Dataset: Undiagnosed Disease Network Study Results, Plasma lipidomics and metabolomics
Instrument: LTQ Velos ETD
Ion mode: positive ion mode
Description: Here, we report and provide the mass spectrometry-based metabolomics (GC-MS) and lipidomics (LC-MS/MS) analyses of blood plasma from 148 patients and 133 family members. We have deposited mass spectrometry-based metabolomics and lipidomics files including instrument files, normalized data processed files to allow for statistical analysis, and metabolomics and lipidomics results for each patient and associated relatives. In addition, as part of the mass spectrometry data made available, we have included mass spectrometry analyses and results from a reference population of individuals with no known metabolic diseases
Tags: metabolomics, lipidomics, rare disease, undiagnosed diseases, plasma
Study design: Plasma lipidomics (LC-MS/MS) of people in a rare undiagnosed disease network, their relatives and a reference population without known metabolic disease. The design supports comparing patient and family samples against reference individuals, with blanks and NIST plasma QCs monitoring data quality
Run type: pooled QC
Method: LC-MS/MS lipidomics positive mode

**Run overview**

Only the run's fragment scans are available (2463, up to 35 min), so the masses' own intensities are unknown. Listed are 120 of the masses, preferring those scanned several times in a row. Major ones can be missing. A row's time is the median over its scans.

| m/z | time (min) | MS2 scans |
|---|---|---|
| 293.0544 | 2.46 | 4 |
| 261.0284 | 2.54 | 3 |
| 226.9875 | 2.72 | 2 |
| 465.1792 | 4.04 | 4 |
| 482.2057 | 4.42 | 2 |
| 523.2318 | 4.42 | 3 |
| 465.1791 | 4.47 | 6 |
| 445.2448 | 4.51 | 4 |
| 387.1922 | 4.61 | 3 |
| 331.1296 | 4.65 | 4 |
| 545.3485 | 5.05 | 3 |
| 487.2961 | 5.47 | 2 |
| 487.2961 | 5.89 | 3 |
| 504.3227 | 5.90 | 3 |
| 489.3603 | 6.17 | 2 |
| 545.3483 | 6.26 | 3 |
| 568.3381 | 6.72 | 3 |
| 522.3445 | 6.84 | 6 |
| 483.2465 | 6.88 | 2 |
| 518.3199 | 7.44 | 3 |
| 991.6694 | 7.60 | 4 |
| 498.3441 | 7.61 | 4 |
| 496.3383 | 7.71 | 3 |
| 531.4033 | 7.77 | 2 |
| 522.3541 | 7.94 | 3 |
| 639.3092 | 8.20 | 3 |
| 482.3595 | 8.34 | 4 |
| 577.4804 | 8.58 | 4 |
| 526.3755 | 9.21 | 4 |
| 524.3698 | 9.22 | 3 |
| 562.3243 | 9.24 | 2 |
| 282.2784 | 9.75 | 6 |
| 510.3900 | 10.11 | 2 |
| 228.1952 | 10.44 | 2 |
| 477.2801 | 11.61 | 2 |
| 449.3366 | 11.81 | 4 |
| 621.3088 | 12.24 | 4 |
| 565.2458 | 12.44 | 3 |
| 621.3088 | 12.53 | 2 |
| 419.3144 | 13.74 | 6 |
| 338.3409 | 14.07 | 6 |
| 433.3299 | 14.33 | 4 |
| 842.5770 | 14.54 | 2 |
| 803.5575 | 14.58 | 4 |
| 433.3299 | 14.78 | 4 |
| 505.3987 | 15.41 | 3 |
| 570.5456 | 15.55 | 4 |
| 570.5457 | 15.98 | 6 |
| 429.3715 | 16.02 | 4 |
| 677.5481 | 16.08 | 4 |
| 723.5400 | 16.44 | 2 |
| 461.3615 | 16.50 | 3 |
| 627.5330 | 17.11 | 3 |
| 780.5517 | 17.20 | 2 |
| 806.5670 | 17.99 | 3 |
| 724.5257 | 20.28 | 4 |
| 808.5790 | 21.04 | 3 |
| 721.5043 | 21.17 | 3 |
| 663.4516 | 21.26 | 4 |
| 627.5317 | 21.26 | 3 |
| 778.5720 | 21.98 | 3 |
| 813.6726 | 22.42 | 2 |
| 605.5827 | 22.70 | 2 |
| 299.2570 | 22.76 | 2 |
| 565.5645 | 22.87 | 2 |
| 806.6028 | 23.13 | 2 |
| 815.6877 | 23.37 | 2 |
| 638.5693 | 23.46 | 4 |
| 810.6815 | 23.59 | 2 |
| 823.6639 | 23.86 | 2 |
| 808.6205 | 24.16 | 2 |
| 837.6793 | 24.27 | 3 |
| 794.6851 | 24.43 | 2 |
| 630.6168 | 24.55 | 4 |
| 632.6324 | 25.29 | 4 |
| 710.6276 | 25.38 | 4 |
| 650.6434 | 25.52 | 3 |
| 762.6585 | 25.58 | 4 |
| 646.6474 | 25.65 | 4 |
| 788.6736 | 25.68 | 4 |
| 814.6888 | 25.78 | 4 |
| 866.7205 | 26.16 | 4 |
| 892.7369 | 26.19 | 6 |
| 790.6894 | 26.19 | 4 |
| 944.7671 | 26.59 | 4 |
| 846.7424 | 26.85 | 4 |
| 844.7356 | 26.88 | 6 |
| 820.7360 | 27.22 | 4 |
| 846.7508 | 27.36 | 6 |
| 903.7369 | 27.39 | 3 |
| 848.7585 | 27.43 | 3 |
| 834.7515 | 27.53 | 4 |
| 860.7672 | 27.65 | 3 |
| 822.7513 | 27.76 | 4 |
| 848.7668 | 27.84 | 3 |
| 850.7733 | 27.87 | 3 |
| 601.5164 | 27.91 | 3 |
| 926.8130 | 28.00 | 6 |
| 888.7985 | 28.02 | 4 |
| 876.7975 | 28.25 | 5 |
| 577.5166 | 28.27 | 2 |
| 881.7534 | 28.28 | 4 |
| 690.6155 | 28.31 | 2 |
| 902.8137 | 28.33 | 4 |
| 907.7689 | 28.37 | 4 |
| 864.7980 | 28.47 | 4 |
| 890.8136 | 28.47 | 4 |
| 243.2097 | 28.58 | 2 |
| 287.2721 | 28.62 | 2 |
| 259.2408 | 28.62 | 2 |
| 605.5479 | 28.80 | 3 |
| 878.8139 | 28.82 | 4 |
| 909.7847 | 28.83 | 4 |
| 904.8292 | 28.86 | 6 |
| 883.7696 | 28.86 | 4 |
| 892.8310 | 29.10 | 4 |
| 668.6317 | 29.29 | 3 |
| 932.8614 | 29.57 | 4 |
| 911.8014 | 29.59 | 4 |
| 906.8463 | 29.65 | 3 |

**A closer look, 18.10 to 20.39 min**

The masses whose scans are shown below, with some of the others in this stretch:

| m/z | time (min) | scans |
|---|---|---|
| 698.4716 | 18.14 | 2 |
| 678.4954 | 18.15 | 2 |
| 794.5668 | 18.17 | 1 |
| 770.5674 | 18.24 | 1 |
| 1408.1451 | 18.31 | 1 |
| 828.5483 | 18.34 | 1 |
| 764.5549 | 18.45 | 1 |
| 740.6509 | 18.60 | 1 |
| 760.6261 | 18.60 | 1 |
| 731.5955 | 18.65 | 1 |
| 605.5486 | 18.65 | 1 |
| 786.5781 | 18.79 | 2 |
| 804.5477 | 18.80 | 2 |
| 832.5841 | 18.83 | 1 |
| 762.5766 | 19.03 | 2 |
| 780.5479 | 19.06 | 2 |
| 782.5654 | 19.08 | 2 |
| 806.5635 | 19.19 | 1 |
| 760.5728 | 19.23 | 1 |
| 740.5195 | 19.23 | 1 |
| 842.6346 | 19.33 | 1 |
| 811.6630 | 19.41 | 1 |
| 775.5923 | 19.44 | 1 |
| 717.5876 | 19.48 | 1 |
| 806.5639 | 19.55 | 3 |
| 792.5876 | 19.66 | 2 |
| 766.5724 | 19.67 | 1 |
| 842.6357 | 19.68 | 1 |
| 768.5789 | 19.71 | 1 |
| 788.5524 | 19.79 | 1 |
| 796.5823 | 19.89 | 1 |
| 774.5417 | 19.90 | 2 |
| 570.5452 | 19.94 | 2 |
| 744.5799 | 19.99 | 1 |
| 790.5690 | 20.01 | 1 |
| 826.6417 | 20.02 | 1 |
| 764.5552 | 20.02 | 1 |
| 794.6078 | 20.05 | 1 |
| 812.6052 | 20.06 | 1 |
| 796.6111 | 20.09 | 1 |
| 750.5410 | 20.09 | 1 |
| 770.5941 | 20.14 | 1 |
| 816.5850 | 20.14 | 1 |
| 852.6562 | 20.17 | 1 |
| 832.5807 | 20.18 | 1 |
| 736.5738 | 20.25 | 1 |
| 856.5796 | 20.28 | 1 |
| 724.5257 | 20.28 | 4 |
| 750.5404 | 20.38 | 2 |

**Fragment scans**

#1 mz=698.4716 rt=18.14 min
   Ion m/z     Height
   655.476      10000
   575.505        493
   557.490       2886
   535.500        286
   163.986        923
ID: Composition C36H70NNaO8P+; not identified further. A better scan would help confirm this. Much of the strong signal is not assigned to this ion.

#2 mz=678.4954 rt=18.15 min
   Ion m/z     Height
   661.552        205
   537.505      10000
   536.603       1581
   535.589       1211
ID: Likely inorganic or metal-containing ion. A better scan would help confirm this. Confidence 0.77.

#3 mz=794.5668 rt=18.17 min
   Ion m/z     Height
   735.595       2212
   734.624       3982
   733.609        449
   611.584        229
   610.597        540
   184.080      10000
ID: Tentative composition C45H81NO8P+. A better scan would help confirm this.

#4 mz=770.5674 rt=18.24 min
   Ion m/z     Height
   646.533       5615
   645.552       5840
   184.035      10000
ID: Tentative composition C43H81NO8P+.

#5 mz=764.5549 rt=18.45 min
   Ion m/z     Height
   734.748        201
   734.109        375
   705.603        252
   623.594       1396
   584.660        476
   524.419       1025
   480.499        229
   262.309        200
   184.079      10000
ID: Tentative composition C44H79NO7P+. A better scan would help confirm this. Much of the strong signal is not assigned to this ion.

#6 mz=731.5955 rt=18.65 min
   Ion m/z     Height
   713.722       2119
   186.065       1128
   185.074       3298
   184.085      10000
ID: Tentatively the lipid SM 36:2;O2 (C41H81N2O6P, [M+H]+). The selected precursor is its M+2 isotope peak. Confidence 0.50.

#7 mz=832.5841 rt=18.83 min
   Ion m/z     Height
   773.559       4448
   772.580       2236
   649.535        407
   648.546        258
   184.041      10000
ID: Tentative composition C48H83NO8P+. A better scan would help confirm this.

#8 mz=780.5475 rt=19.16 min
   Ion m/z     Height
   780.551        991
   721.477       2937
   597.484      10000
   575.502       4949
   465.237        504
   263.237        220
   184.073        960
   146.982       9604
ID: Likely formula C42H80NO8P ([M+Na]+, ion C42H80NNaO8P+). Confidence 0.83. Class: Glycerophospholipids.
Assigned peaks:
146.982 C2H5NaO4P+
465.237 C23H39NaO6P+
575.502 C37H67O4+
721.477 C39H71NaO8P+ (loss of C3H9N)
780.551 C42H80NNaO8P+ precursor

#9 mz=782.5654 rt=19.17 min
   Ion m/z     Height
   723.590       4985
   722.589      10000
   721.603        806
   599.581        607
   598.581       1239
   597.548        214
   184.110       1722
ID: Tentative composition C44H81NO8P+. A better scan would help confirm this.

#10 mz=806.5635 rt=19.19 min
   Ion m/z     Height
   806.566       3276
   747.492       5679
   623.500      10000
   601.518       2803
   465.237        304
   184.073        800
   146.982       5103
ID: Tentative composition C44H82NNaO8P+. Confidence 0.74. Class: Glycerophospholipids.
Assigned peaks:
146.982 C2H5NaO4P+
601.518 C39H69O4+
747.492 C41H73NaO8P+ (loss of C3H9N)
806.566 C44H82NNaO8P+ precursor

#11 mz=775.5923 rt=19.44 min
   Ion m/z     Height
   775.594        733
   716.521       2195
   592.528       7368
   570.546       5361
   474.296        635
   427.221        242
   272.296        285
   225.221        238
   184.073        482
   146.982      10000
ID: Tentative composition C42H84N2O8P+. A better scan would help confirm this. Confidence 0.73.
Assigned peaks:
184.073 C5H15NO4P+
474.296 C24H45NO6P+
592.528 C37H70NO4+
716.521 C39H75NO8P+ (loss of C3H9N)
775.594 C42H84N2O8P+ precursor

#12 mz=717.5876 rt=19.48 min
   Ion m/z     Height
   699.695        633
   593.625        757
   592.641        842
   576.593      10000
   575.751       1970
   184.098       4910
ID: Tentatively the lipid SM 35:1;O2 (C40H81N2O6P, [M+H]+). Confidence 0.54.
Assigned peaks:
184.098 C12H12N2+•

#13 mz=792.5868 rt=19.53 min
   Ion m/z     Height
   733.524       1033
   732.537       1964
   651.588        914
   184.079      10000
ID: Tentative composition C46H83NO7P+. Much of the strong signal is not assigned to this ion.

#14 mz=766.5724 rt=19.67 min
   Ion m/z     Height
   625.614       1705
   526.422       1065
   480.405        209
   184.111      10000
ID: Tentative composition C44H81NO7P+. Confidence 0.80. Class: Glycerophospholipids. A better scan would help confirm this.
Assigned peaks:
184.111 C13H14N+

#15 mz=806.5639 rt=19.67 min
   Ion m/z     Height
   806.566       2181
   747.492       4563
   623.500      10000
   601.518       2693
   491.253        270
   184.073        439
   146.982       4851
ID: Probably PC 36:3, C44H82NO8P, as [M+Na]+. Confidence 0.84.
Assigned peaks:
146.982 C2H5NaO4P+
601.518 C39H69O4+
747.492 C41H73NaO8P+ (loss of C3H9N)
806.566 C44H82NNaO8P+ precursor

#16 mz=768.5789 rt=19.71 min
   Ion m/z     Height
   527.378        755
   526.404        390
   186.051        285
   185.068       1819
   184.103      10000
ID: Tentative composition C44H81NO7P+. The selected precursor is its M+2 isotope peak.

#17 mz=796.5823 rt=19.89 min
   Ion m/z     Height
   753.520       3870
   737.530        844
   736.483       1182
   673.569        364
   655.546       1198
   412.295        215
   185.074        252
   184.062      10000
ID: Tentative composition C45H83NO8P+. A better scan would help confirm this. Much of the strong signal is not assigned to this ion.

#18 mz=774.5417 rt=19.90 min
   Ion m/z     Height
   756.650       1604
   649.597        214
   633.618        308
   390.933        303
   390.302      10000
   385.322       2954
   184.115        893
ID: Composition C45H77NO7P+; not identified further. A better scan would help confirm this.

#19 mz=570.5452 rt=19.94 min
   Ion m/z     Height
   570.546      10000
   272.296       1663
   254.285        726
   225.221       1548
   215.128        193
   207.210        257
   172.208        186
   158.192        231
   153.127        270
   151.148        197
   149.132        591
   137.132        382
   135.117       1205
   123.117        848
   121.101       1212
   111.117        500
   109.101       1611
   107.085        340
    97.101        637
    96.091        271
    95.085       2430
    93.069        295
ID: Fragments with one fitting formula: 153.127 C10H17O+, 151.148 C11H19+, 149.132 C11H17+, 137.132 C10H17+, 135.117 C10H15+, 123.117 C9H15+, 121.101 C9H13+, 111.117 C8H15+, 109.101 C8H13+, 107.085 C8H11+, 97.101 C7H13+, 95.085 C7H11+, 93.069 C7H9+.

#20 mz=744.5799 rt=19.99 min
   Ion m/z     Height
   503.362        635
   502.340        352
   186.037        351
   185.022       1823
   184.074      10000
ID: Tentative composition C42H81NO7P+. The selected precursor is its M+2 isotope peak.

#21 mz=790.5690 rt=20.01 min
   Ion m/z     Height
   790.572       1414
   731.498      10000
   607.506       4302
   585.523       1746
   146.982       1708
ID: Likely formula C44H82NO7P ([M+Na]+, ion C44H82NNaO7P+). Confidence 0.77. Class: Glycerophospholipids.
Assigned peaks:
146.982 C2H5NaO4P+
585.523 C39H69O3+
731.498 C41H73NaO7P+ (loss of C3H9N)
790.572 C44H82NNaO7P+ precursor

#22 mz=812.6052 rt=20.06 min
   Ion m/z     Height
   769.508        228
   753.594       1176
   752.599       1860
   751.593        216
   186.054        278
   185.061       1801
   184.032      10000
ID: Tentative composition C46H85NO8P+. The selected precursor is its M+2 isotope peak.

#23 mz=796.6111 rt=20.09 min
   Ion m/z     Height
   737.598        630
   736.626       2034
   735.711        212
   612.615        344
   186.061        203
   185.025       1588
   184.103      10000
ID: Tentative composition C46H85NO7P+. The selected precursor is its M+2 isotope peak.

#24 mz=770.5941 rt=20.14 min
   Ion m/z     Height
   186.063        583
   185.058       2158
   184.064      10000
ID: Tentative composition C44H83NO7P+. The selected precursor is its M+2 isotope peak. Confidence 0.54.

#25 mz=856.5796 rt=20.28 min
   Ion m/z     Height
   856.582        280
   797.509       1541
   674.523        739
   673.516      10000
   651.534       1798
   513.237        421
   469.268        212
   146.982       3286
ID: Tentatively the lipid PC 40:6 (C48H84NO8P, [M+Na]+). Confidence 0.61.
Assigned peaks:
146.982 C2H5NaO4P+
513.237 C27H39NaO6P+
651.534 C43H71O4+
674.523 C39H74NNaO4P+
797.509 C45H75NaO8P+ (loss of C3H9N)
856.582 C48H84NNaO8P+ precursor

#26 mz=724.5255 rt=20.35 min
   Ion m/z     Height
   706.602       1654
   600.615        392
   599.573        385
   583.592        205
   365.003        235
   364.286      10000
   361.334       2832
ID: Tentative composition C41H75NO7P+. A better scan would help confirm this.

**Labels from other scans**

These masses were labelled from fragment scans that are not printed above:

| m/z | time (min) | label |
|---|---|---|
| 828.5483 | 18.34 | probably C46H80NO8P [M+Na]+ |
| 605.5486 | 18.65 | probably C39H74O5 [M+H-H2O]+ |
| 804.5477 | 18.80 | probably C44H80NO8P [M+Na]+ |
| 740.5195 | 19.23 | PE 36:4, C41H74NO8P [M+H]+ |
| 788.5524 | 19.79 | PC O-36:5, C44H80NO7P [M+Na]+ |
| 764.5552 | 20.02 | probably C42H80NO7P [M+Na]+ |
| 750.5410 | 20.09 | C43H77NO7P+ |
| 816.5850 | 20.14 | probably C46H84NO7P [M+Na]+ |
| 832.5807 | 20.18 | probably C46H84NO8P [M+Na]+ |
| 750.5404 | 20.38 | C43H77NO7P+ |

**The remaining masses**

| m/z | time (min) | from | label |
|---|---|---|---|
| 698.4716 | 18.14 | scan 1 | probably C36H70NNaO8P+ (the spectrum may be mixed) |
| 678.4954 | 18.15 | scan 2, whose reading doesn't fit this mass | not assigned |
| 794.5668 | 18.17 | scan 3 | tentatively C45H81NO8P+ |
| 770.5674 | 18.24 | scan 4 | tentatively C43H81NO8P+ |
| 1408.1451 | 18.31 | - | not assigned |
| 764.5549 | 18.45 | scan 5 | tentatively C44H79NO7P+ (the spectrum may be mixed) |
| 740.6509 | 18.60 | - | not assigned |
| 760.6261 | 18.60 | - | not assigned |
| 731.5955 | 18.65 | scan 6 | perhaps an isotope peak of C41H82N2O6P+ |
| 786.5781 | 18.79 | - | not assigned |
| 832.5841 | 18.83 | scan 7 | tentatively C48H83NO8P+ |
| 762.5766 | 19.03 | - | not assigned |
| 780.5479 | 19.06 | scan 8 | probably C42H80NO8P [M+Na]+ |
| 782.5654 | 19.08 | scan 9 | tentatively C44H81NO8P+ |
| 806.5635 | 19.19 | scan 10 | tentatively C44H82NNaO8P+ |
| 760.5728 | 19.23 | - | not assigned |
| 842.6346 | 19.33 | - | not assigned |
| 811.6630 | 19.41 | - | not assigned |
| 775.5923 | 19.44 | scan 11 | tentatively C42H84N2O8P+ |
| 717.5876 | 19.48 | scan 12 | tentatively SM 35:1;O2, C40H81N2O6P [M+H]+ |
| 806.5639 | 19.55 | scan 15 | likely PC 36:3, C44H82NO8P [M+Na]+ |
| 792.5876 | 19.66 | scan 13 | tentatively C46H83NO7P+ (the spectrum may be mixed) |
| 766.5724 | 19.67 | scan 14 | tentatively C44H81NO7P+ |
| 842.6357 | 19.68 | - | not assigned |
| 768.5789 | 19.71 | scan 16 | perhaps an isotope peak of C44H81NO7P+ |
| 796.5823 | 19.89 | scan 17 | tentatively C45H83NO8P+ (the spectrum may be mixed) |
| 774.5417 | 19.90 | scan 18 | probably C45H77NO7P+ |
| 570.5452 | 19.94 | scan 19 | not assigned |
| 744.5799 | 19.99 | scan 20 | perhaps an isotope peak of C42H81NO7P+ |
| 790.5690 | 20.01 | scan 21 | probably C44H82NO7P [M+Na]+ |
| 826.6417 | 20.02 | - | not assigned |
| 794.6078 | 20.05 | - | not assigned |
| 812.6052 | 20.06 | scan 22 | perhaps an isotope peak of C46H85NO8P+ |
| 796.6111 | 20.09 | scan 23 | perhaps an isotope peak of C46H85NO7P+ |
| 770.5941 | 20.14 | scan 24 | perhaps an isotope peak of C44H83NO7P+ |
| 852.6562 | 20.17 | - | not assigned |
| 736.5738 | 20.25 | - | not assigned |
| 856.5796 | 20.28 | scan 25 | tentatively PC 40:6, C48H84NO8P [M+Na]+ |
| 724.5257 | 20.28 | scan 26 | tentatively C41H75NO7P+ |